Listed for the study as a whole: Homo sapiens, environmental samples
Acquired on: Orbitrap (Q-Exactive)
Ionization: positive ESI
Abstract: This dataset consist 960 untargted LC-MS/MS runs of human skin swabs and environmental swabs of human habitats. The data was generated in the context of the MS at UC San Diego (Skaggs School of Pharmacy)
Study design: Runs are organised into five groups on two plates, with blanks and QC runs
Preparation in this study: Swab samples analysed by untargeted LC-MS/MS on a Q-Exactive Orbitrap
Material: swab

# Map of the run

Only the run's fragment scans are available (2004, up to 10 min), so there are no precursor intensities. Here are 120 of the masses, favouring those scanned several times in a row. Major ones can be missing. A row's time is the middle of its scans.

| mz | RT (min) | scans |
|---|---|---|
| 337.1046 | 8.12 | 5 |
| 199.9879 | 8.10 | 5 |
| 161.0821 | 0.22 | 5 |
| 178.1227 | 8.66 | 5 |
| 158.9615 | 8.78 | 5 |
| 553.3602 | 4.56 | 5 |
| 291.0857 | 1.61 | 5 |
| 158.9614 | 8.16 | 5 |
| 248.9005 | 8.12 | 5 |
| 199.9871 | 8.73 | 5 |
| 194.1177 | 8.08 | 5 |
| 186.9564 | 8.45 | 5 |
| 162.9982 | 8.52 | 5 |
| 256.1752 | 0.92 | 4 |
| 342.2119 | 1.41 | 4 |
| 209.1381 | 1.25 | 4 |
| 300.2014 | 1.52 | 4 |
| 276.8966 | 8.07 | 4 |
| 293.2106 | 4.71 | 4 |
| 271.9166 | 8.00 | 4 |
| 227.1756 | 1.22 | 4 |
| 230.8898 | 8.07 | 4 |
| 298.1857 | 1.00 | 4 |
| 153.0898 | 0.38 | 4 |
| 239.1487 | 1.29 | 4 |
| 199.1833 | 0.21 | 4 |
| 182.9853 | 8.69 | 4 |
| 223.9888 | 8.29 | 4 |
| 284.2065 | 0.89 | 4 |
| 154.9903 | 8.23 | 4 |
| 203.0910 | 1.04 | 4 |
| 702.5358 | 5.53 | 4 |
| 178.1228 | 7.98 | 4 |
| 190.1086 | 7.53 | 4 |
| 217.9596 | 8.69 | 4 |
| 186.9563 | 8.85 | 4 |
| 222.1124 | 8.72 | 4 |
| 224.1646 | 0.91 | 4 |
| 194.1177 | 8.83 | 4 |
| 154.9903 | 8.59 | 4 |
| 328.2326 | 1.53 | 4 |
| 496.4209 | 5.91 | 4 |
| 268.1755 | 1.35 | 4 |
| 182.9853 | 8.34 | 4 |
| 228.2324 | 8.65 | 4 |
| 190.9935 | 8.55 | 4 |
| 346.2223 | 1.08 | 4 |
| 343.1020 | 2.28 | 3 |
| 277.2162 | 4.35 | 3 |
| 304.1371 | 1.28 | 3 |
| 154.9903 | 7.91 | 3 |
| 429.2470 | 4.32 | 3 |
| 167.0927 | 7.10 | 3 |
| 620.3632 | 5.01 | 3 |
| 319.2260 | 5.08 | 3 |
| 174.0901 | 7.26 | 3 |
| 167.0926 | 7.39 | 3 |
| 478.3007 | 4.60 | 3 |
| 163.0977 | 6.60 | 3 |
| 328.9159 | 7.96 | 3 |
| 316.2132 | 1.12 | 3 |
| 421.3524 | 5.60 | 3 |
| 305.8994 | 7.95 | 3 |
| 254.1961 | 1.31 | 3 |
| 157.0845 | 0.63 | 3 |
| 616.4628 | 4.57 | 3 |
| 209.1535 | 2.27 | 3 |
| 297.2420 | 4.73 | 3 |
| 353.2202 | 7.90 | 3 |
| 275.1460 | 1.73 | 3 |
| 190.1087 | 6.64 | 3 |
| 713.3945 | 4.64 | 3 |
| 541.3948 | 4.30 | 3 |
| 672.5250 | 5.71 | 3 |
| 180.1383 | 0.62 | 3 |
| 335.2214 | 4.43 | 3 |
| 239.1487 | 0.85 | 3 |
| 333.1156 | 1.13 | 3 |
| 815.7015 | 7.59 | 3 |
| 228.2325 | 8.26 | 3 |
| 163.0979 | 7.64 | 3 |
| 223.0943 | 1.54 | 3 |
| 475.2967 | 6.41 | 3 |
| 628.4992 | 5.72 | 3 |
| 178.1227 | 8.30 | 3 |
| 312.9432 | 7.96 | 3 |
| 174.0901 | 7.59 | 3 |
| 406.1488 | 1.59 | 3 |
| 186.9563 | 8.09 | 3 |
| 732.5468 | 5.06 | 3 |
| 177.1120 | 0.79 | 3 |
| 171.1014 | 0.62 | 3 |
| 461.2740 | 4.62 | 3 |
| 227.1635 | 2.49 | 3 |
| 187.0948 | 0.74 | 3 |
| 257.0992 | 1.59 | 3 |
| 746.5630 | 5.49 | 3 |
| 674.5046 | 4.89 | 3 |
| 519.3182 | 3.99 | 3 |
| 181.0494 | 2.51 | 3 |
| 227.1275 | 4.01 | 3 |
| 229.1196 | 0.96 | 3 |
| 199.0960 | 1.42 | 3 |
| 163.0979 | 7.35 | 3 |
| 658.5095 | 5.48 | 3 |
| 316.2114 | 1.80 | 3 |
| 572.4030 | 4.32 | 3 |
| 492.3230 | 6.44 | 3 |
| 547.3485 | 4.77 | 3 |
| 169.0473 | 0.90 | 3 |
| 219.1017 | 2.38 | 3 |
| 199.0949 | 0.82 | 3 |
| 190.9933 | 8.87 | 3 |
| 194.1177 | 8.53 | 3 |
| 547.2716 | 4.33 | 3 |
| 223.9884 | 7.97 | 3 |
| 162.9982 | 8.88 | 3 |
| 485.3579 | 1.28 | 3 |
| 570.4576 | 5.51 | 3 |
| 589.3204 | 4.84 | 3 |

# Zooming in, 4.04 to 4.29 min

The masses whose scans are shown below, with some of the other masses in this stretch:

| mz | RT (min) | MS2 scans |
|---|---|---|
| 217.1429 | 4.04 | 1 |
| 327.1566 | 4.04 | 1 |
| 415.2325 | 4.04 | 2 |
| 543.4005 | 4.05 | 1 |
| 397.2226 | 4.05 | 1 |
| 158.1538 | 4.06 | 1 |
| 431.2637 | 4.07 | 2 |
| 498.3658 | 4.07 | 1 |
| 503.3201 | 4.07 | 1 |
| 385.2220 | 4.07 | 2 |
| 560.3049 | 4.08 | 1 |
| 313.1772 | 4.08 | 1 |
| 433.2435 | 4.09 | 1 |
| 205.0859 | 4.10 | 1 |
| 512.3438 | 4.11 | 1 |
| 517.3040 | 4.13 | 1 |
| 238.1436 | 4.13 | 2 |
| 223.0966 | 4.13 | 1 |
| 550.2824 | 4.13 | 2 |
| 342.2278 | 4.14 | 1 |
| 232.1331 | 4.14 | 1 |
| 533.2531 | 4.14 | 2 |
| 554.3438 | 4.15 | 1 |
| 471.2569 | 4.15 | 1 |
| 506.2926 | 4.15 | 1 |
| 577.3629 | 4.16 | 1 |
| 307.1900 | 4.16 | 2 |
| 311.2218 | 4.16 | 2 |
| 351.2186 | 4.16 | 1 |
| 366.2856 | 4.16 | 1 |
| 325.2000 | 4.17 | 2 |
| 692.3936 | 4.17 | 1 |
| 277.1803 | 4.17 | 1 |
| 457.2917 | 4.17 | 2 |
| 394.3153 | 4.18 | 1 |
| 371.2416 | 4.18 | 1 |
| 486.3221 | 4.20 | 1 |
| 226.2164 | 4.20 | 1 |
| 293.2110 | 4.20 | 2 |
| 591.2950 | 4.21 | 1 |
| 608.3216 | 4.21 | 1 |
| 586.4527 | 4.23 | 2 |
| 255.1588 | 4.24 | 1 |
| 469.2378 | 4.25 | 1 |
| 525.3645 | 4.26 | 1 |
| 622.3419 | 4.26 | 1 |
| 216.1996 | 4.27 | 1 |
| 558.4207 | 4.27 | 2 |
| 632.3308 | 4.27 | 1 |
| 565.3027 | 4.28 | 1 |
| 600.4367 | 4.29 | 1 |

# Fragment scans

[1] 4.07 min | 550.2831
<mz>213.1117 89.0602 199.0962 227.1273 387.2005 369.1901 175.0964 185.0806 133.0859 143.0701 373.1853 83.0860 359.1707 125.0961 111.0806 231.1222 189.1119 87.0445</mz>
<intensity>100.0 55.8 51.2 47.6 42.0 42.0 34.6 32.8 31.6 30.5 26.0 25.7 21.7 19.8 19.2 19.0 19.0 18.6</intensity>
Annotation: Candidate ion formulas, none certain: C25H44NO12+ 0.35; C29H44NO7S+ 0.12. Low-mass fragments fit 111.0806 C7H11O+, 89.0602 C4H9O2+, 87.0445 C4H7O2+, 83.0860 C6H11+. Commonly read as 89.0602 (polyethylene glycol unit), though other structures fit.

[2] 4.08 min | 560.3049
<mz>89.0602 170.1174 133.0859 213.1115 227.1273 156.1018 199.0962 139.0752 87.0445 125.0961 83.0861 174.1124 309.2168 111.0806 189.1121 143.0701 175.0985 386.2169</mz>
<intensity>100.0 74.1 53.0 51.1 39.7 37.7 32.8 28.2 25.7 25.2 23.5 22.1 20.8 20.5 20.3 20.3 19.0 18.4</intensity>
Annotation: Candidate ion formulas, none certain: C27H46NO11+ 0.55. Under C27H46NO11+: assigned product ions: 386.2169 C19H32NO7+, 227.1273 C12H19O4+, 213.1115 C11H17O4+, 199.0962 C10H15O4+, 189.1121 C9H17O4+, 174.1124 C8H16NO3+, 170.1174 C9H16NO2+, 156.1018 C8H14NO2+, 143.0701 C7H11O3+, 139.0752 C8H11O2+, 125.0961 C8H13O+, 111.0806 C7H11O+, 89.0602 C4H9O2+, 87.0445 C4H7O2+, 83.0861 C6H11+.

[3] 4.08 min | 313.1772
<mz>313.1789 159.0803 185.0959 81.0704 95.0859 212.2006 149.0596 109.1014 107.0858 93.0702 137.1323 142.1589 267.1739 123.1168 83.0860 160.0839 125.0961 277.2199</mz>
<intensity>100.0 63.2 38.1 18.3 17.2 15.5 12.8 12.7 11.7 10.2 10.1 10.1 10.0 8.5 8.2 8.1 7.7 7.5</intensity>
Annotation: Likely formula C20H24O3 ([M+H]+, ion C20H25O3+). Estimated probability 0.75.
Fragment ions: 313.1789 C20H25O3+ precursor; 267.1739 C19H23O+; 185.0959 C13H13O+; 159.0803 C11H11O+; 149.0596 C9H9O2+; 137.1323 C10H17+; 125.0961 C8H13O+; 123.1168 C9H15+; 109.1014 C8H13+; 107.0858 C8H11+; 95.0859 C7H11+; 93.0702 C7H9+; 83.0860 C6H11+; 81.0704 C6H9+
Possible structures (probability): Cc1c2c(cc3occc13)C1(C)CCCC(C)(C(=O)O)C1CC2 as [M+H]+ 0.11; C=C(CO)c1ccc2c(c1)C(O)CC1C(C)(C(=O)O)CCCC21C as [M+H-H2O]+ 0.03; something else 0.86

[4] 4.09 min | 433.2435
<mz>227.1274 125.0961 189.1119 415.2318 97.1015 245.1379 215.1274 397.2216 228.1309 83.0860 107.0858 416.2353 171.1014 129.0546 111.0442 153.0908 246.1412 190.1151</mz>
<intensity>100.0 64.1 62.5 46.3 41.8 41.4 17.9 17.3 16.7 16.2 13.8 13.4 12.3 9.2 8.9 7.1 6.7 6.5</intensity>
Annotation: Likely magnesium adduct ion: MgC18H39N3O5S+. Estimated probability 0.54.

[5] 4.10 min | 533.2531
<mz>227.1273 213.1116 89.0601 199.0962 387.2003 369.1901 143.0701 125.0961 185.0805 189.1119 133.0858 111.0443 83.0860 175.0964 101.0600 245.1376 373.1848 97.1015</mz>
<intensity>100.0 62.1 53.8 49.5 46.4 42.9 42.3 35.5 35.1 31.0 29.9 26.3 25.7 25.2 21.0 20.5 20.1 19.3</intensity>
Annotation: Candidate ion formulas, none certain: C20H41N2O14+ 0.41. Low-mass fragments fit 111.0443 C6H7O2+, 101.0600 C5H9O2+, 97.1015 C7H13+, 89.0601 C4H9O2+, 83.0860 C6H11+. Commonly read as 89.0601 (polyethylene glycol unit), though other structures fit.

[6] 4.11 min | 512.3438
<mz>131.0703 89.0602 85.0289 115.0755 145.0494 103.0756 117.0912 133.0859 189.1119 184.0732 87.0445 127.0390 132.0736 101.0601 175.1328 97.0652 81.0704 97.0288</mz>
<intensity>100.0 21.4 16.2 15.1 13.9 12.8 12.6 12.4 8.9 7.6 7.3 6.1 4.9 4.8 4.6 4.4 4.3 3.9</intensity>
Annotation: Likely formula C24H46O10 ([M+NH4]+, ion C24H50NO10+). This scan alone may not settle the call. Estimated probability 0.77.
Fragment ions: 189.1119 C9H17O4+; 175.1328 C9H19O3+; 145.0494 C6H9O4+; 131.0703 C6H11O3+; 127.0390 C6H7O3+; 117.0912 C6H13O2+; 115.0755 C6H11O2+; 103.0756 C5H11O2+; 101.0601 C5H9O2+; 97.0652 C6H9O+; 89.0602 C4H9O2+; 87.0445 C4H7O2+; 85.0289 C4H5O2+; 81.0704 C6H9+

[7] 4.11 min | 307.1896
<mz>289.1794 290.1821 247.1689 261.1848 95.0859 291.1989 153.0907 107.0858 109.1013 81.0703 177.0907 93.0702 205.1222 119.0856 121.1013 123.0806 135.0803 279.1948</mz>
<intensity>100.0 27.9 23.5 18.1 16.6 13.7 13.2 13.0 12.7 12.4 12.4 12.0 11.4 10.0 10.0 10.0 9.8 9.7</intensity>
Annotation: Composition C18H27O4+; not identified further. Estimated probability 0.90.
Fragment ions: 289.1794 C18H25O3+; 279.1948 C17H27O3+; 261.1848 C17H25O2+; 247.1689 C16H23O2+; 205.1222 C13H17O2+; 177.0907 C11H13O2+; 153.0907 C9H13O2+; 135.0803 C9H11O+; 123.0806 C8H11O+; 121.1013 C9H13+; 119.0856 C9H11+; 109.1013 C8H13+; 107.0858 C8H11+; 95.0859 C7H11+; 93.0702 C7H9+; 81.0703 C6H9+

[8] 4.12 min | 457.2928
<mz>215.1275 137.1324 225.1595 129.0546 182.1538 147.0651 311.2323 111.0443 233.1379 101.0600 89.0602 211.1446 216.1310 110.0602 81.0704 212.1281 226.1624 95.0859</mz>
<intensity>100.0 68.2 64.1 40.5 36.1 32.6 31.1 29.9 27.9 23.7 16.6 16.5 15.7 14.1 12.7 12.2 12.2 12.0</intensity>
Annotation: Candidate ion formulas, none certain: C23H41N2O7+ 0.15. Low-mass fragments fit 137.1324 C10H17+, 111.0443 C6H7O2+, 110.0602 C6H8NO+, 101.0600 C5H9O2+, 95.0859 C7H11+, 89.0602 C4H9O2+, 81.0704 C6H9+. Commonly read as 89.0602 (polyethylene glycol unit), though other structures fit.

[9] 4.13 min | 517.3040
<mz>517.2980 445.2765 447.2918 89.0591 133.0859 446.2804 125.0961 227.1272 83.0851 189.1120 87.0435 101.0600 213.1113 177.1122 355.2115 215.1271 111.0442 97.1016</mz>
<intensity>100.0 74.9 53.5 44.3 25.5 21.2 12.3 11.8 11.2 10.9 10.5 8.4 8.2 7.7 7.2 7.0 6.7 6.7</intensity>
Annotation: Low-mass fragments fit 111.0442 C6H7O2+, 101.0600 C5H9O2+, 97.1016 C7H13+, 89.0591 C4H9O2+, 87.0435 C4H7O2+, 83.0851 C6H11+. Commonly read as 89.0591 (polyethylene glycol unit), though other structures fit.

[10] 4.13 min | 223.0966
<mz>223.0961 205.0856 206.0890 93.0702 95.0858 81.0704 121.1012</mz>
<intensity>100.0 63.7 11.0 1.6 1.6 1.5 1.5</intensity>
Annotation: Likely formula C12H14O4 ([M+H]+, ion C12H15O4+). Estimated probability 0.95.
Fragment ions: 223.0961 C12H15O4+ precursor; 205.0856 C12H13O3+

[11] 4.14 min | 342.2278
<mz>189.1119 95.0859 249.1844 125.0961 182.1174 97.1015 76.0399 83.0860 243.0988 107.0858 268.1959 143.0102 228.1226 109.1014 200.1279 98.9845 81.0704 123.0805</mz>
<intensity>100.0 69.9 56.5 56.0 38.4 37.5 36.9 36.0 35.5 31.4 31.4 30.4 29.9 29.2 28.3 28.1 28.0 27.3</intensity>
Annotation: Tentatively the lipid FA 16:2;O2 amide of glycine (C18H31NO5, [M+H]+). Estimated probability 0.54.
Fragment ions: 249.1844 C16H25O2+; 228.1226 C11H18NO4+; 200.1279 C10H18NO3+; 189.1119 C9H17O4+; 182.1174 C10H16NO2+; 125.0961 C8H13O+; 123.0805 C8H11O+; 109.1014 C8H13+; 107.0858 C8H11+; 97.1015 C7H13+; 95.0859 C7H11+; 83.0860 C6H11+; 81.0704 C6H9+; 76.0399 C2H6NO2+

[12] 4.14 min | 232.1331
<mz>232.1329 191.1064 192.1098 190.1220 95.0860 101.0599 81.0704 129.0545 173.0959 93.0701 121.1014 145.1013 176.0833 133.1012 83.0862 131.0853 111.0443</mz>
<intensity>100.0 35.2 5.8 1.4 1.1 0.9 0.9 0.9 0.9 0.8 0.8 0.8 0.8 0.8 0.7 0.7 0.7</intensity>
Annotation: Composition C14H18NO2+; not identified further. Estimated probability 0.97.
Fragment ions: 232.1329 C14H18NO2+ precursor; 191.1064 C12H15O2+

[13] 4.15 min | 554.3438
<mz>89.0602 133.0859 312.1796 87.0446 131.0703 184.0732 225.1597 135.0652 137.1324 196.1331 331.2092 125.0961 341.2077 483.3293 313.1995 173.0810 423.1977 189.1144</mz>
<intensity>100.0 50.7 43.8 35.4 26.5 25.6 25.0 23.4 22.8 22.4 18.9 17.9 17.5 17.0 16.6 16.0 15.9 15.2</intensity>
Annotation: Low-mass fragments fit 137.1324 C10H17+, 89.0602 C4H9O2+, 87.0446 C4H7O2+. Commonly read as 89.0602 (polyethylene glycol unit), though other structures fit.

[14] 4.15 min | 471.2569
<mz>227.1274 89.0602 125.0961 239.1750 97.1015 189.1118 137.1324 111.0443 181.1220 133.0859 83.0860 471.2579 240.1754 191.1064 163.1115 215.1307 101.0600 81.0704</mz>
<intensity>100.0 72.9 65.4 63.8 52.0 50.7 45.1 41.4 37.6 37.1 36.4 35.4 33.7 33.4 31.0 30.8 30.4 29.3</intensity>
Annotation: Best ion formula, uncertain: C24H39O9+. Estimated probability 0.56.
Fragment ions: 471.2579 C24H39O9+ precursor; 227.1274 C12H19O4+; 191.1064 C12H15O2+; 189.1118 C9H17O4+; 181.1220 C11H17O2+; 163.1115 C11H15O+; 137.1324 C10H17+; 125.0961 C8H13O+; 111.0443 C6H7O2+; 101.0600 C5H9O2+; 97.1015 C7H13+; 89.0602 C4H9O2+; 83.0860 C6H11+; 81.0704 C6H9+

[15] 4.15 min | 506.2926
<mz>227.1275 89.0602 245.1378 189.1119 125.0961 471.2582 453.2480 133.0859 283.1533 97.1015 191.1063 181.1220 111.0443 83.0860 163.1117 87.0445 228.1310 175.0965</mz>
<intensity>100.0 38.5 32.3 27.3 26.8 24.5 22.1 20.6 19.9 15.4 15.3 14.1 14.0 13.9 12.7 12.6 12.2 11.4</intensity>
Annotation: Likely formula C24H40O10 ([M+NH4]+, ion C24H44NO10+). Estimated probability 0.84.
Fragment ions: 471.2582 C24H39O9+; 453.2480 C24H37O8+; 283.1533 C15H23O5+; 245.1378 C12H21O5+; 227.1275 C12H19O4+; 191.1063 C12H15O2+; 189.1119 C9H17O4+; 181.1220 C11H17O2+; 175.0965 C8H15O4+; 163.1117 C11H15O+; 125.0961 C8H13O+; 111.0443 C6H7O2+; 97.1015 C7H13+; 89.0602 C4H9O2+; 87.0445 C4H7O2+; 83.0860 C6H11+

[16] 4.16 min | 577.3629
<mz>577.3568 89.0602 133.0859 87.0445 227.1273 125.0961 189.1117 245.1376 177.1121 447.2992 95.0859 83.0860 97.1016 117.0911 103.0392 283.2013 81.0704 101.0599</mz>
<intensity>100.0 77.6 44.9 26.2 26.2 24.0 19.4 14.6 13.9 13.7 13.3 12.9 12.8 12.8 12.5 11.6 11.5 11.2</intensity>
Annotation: Low-mass fragments fit 103.0392 C4H7O3+, 101.0599 C5H9O2+, 97.1016 C7H13+, 95.0859 C7H11+, 89.0602 C4H9O2+, 87.0445 C4H7O2+, 83.0860 C6H11+, 81.0704 C6H9+. Commonly read as 89.0602 (polyethylene glycol unit), though other structures fit.

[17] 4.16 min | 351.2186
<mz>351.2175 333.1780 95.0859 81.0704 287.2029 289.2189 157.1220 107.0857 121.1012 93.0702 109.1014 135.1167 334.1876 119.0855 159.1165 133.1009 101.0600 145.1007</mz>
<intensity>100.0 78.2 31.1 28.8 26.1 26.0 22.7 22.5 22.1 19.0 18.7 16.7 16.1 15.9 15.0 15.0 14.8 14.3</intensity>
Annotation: Mass differences fit CH2O2 + H2O to 287.2029. Low-mass fragments fit 159.1165 C12H15+, 145.1007 C11H13+, 135.1167 C10H15+, 121.1012 C9H13+, 119.0855 C9H11+, 109.1014 C8H13+, 107.0857 C8H11+, 101.0600 C5H9O2+, 95.0859 C7H11+, 93.0702 C7H9+, 81.0704 C6H9+.

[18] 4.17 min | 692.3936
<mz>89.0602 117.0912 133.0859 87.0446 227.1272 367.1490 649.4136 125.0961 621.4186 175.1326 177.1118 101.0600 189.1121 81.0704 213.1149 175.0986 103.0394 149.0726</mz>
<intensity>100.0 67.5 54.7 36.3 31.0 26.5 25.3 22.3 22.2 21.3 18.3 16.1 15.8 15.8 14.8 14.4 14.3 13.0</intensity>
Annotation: Low-mass fragments fit 117.0912 C6H13O2+, 103.0394 C4H7O3+, 101.0600 C5H9O2+, 89.0602 C4H9O2+, 87.0446 C4H7O2+, 81.0704 C6H9+. Commonly read as 89.0602 (polyethylene glycol unit), though other structures fit.

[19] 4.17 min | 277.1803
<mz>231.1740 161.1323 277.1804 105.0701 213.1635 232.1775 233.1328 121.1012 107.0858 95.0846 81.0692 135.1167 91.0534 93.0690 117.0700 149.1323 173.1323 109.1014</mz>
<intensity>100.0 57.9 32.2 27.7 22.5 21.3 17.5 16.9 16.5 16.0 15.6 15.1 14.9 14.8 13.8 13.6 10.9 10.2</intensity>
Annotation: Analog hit: Quadrone | CC1(C)CC23C4COC(=O)C2CCC1C3CC4=O | [M+H]+ | delta +28.0313 | +C2H4. That gives C17H24O3 ([M+H]+). The link is tentative.
Fragment ions: 277.1804 C17H25O3+ precursor; 231.1740 C16H23O+; 213.1635 C16H21+; 173.1323 C13H17+; 161.1323 C12H17+; 149.1323 C11H17+; 135.1167 C10H15+; 121.1012 C9H13+; 117.0700 C9H9+; 109.1014 C8H13+; 107.0858 C8H11+; 105.0701 C8H9+; 93.0690 C7H9+; 91.0534 C7H7+; 81.0692 C6H9+

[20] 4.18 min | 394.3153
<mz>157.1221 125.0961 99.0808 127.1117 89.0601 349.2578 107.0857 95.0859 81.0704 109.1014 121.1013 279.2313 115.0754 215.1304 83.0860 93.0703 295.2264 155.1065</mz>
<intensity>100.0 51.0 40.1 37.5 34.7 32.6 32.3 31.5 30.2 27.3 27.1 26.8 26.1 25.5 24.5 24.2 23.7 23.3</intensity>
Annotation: Candidate ion formulas, none certain: C20H44NO6+ 0.78. Under C20H44NO6+: fragment formulas: 349.2578 C18H37O6+, 295.2264 C18H31O3+, 279.2313 C18H31O2+, 157.1221 C9H17O2+, 155.1065 C9H15O2+, 127.1117 C8H15O+, 125.0961 C8H13O+, 121.1013 C9H13+, 115.0754 C6H11O2+, 109.1014 C8H13+, 107.0857 C8H11+, 99.0808 C6H11O+, 95.0859 C7H11+, 93.0703 C7H9+, 89.0601 C4H9O2+, 83.0860 C6H11+, 81.0704 C6H9+. Mass differences fit C2H7N to 349.2578.

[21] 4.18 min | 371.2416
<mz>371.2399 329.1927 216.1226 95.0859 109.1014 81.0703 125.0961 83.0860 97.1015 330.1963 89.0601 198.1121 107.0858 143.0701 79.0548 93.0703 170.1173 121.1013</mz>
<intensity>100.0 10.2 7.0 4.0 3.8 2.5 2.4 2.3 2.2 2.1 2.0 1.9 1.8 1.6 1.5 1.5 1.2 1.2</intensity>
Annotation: Low-mass fragments fit 121.1013 C9H13+, 109.1014 C8H13+, 107.0858 C8H11+, 97.1015 C7H13+, 95.0859 C7H11+, 93.0703 C7H9+, 89.0601 C4H9O2+, 83.0860 C6H11+, 81.0703 C6H9+, 79.0548 C6H7+. Commonly read as 89.0601 (polyethylene glycol unit), though other structures fit.

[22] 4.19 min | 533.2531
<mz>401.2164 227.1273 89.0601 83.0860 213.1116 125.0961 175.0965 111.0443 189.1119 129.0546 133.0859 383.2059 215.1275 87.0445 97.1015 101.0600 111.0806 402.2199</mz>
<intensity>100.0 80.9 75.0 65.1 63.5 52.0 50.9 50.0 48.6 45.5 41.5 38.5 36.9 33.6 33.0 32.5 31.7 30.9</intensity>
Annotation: Candidate ion formulas, none certain: C24H41N2O9S+ 0.18. Low-mass fragments fit 111.0806 C7H11O+, 111.0443 C6H7O2+, 101.0600 C5H9O2+, 97.1015 C7H13+, 89.0601 C4H9O2+, 87.0445 C4H7O2+, 83.0860 C6H11+. Commonly read as 89.0601 (polyethylene glycol unit), though other structures fit.

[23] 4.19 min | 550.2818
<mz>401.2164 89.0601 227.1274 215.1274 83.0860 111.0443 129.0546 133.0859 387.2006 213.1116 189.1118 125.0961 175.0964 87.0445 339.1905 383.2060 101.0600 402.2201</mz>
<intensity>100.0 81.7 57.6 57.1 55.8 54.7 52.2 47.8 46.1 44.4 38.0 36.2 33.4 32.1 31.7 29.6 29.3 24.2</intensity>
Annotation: Candidate ion formulas, none certain: C29H44NO7S+ 0.11. Low-mass fragments fit 111.0443 C6H7O2+, 101.0600 C5H9O2+, 89.0601 C4H9O2+, 87.0445 C4H7O2+, 83.0860 C6H11+. Commonly read as 89.0601 (polyethylene glycol unit), though other structures fit.

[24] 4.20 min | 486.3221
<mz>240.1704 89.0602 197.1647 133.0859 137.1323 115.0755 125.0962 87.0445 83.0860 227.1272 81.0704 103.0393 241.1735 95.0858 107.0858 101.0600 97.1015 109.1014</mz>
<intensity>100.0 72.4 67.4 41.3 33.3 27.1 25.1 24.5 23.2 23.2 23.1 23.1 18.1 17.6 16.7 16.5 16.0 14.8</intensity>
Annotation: Low-mass fragments fit 137.1323 C10H17+, 115.0755 C6H11O2+, 109.1014 C8H13+, 107.0858 C8H11+, 103.0393 C4H7O3+, 101.0600 C5H9O2+, 97.1015 C7H13+, 95.0858 C7H11+, 89.0602 C4H9O2+, 87.0445 C4H7O2+, 83.0860 C6H11+, 81.0704 C6H9+. Commonly read as 89.0602 (polyethylene glycol unit), though other structures fit.

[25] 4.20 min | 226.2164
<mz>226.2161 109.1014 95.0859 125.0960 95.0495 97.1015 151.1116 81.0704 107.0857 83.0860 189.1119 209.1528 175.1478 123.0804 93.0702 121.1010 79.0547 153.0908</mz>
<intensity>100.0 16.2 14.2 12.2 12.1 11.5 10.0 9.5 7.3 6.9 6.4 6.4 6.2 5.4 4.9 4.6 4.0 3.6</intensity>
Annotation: Best ion formula, uncertain: C14H28NO+. This scan alone may not settle the call. Estimated probability 0.81.
Fragment ions: 226.2161 C14H28NO+ precursor; 125.0960 C8H13O+; 123.0804 C8H11O+; 121.1010 C9H13+; 109.1014 C8H13+; 107.0857 C8H11+; 97.1015 C7H13+; 95.0859 C7H11+; 95.0495 C6H7O+; 93.0702 C7H9+; 83.0860 C6H11+; 81.0704 C6H9+; 79.0547 C6H7+

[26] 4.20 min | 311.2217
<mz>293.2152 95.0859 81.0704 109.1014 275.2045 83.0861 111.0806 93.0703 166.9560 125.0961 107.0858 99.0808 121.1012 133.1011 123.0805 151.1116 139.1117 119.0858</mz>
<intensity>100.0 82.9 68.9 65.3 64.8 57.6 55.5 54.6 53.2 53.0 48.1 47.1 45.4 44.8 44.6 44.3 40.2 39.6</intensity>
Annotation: Composition C18H31O4+; not identified further. Estimated probability 1.00. Likely class: Fatty Acyls.
Fragment ions: 151.1116 C10H15O+; 139.1117 C9H15O+; 125.0961 C8H13O+; 123.0805 C8H11O+; 121.1012 C9H13+; 119.0858 C9H11+; 111.0806 C7H11O+; 109.1014 C8H13+; 107.0858 C8H11+; 99.0808 C6H11O+; 95.0859 C7H11+; 93.0703 C7H9+; 83.0861 C6H11+; 81.0704 C6H9+

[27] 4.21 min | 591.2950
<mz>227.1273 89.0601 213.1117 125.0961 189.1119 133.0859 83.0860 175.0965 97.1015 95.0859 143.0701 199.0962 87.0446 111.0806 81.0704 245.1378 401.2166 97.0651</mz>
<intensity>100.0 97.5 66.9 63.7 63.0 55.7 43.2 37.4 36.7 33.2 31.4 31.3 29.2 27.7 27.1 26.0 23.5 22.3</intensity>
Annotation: Candidate ion formulas, none certain: C35H43O8+ 0.64. Under C35H43O8+: fragment formulas: 401.2166 C20H33O8+, 245.1378 C12H21O5+, 227.1273 C12H19O4+, 213.1117 C11H17O4+, 199.0962 C10H15O4+, 189.1119 C9H17O4+, 175.0965 C8H15O4+, 143.0701 C7H11O3+, 125.0961 C8H13O+, 111.0806 C7H11O+, 97.1015 C7H13+, 97.0651 C6H9O+, 95.0859 C7H11+, 87.0446 C4H7O2+, 83.0860 C6H11+, 81.0704 C6H9+.

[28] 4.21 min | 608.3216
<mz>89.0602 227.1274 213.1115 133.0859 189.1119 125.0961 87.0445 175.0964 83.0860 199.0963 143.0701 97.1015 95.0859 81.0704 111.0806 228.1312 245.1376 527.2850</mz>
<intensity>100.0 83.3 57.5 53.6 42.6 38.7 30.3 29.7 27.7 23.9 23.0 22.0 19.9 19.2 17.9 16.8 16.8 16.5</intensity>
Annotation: Low-mass fragments fit 111.0806 C7H11O+, 97.1015 C7H13+, 95.0859 C7H11+, 89.0602 C4H9O2+, 87.0445 C4H7O2+, 83.0860 C6H11+, 81.0704 C6H9+. Commonly read as 89.0602 (polyethylene glycol unit), though other structures fit.

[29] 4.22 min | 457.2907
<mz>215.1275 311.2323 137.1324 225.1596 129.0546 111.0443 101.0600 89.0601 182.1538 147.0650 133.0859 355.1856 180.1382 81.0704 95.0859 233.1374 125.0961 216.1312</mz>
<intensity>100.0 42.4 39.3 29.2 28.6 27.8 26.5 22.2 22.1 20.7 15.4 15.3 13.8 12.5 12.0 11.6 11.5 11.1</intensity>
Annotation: Candidate ion formulas, none certain: C23H41N2O7+ 0.69. The first would be C23H40N2O7 as [M+H]+. Under C23H41N2O7+: fragments: 355.1856 C17H27N2O6+, 311.2323 C17H31N2O3+, 233.1374 C11H21O5+, 225.1596 C12H21N2O2+, 215.1275 C11H19O4+, 182.1538 C11H20NO+, 180.1382 C11H18NO+, 147.0650 C6H11O4+, 137.1324 C10H17+, 129.0546 C6H9O3+, 125.0961 C8H13O+, 111.0443 C6H7O2+, 101.0600 C5H9O2+, 95.0859 C7H11+, 89.0601 C4H9O2+, 81.0704 C6H9+. Mass differences fit C6H10O4 to 311.2323.

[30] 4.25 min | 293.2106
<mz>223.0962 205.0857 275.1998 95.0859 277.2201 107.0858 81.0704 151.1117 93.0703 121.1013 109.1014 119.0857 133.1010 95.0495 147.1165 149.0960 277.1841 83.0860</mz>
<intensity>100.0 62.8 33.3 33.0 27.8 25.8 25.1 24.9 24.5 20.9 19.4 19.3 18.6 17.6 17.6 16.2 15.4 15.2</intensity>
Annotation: Likely formula C18H28O3 ([M+H]+, ion C18H29O3+). Estimated probability 0.94.
Fragment ions: 275.1998 C18H27O2+; 151.1117 C10H15O+; 149.0960 C10H13O+; 147.1165 C11H15+; 121.1013 C9H13+; 119.0857 C9H11+; 109.1014 C8H13+; 107.0858 C8H11+; 95.0859 C7H11+; 95.0495 C6H7O+; 93.0703 C7H9+; 83.0860 C6H11+; 81.0704 C6H9+

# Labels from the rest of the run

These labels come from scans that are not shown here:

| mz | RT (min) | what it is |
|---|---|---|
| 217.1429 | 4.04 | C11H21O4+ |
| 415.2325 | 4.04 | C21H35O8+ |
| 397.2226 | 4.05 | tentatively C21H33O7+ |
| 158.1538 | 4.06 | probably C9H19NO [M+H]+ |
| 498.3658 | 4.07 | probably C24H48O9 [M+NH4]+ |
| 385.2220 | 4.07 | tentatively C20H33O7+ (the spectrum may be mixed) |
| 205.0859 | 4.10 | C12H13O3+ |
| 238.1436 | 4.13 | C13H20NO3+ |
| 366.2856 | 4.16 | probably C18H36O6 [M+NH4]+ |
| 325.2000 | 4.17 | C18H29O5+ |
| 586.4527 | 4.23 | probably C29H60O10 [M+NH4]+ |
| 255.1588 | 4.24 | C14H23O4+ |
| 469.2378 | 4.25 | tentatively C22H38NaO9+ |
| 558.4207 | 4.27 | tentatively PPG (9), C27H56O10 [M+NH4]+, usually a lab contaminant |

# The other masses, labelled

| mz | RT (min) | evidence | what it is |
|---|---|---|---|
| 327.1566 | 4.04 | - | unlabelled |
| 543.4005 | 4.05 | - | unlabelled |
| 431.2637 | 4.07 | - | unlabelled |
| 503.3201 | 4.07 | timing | probably [M+Na]+ of the molecule that gives 498.3658 (C24H48O9) |
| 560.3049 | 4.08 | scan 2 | unlabelled |
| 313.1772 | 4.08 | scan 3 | probably C20H24O3 [M+H]+ |
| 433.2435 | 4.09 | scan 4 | probably a magnesium adduct ion |
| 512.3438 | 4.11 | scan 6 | probably C24H46O10 [M+NH4]+ |
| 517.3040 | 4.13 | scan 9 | unlabelled |
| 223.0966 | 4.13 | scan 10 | probably C12H14O4 [M+H]+ |
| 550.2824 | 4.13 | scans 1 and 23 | unlabelled |
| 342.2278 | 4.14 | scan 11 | tentatively FA 16:2;O2 amide of glycine, C18H31NO5 [M+H]+ |
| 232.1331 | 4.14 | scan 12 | C14H18NO2+ |
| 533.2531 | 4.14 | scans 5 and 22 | unlabelled |
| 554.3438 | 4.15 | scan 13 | unlabelled |
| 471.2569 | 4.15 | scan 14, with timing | probably [M+H-H2O]+ of the molecule that gives 506.2926 (C24H40O10) |
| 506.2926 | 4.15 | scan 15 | probably C24H40O10 [M+NH4]+ |
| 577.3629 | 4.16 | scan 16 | unlabelled |
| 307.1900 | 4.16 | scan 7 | C18H27O4+ |
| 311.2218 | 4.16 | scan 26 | C18H31O4+ |
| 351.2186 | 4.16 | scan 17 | unlabelled |
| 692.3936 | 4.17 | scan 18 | unlabelled |
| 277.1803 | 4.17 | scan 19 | probably C17H24O3 [M+H]+ |
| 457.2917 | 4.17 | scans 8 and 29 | unlabelled |
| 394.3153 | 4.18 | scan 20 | unlabelled |
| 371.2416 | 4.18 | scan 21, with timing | probably [M+Na]+ of the molecule that gives 366.2856 (C18H36O6) |
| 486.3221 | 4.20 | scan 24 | unlabelled |
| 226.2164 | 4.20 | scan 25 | tentatively C14H28NO+ |
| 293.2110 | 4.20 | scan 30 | probably C18H28O3 [M+H]+ |
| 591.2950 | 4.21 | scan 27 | unlabelled |
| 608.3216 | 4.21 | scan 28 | unlabelled |
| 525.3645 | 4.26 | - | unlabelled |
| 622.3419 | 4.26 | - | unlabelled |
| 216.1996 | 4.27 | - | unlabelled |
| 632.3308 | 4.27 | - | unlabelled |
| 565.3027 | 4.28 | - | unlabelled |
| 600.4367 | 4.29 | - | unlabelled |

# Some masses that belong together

- At 4.07 min, 2 masses probably come from one molecule, C24H48O9: 498.3658 [M+NH4]+ and 503.3201 [M+Na]+.
- At 4.15 min, 2 masses probably come from one molecule, C24H40O10: 506.2926 [M+NH4]+ and 471.2569 [M+H-H2O]+.
- At 4.16 min, 2 masses probably come from one molecule, C18H36O6: 366.2856 [M+NH4]+ and 371.2416 [M+Na]+.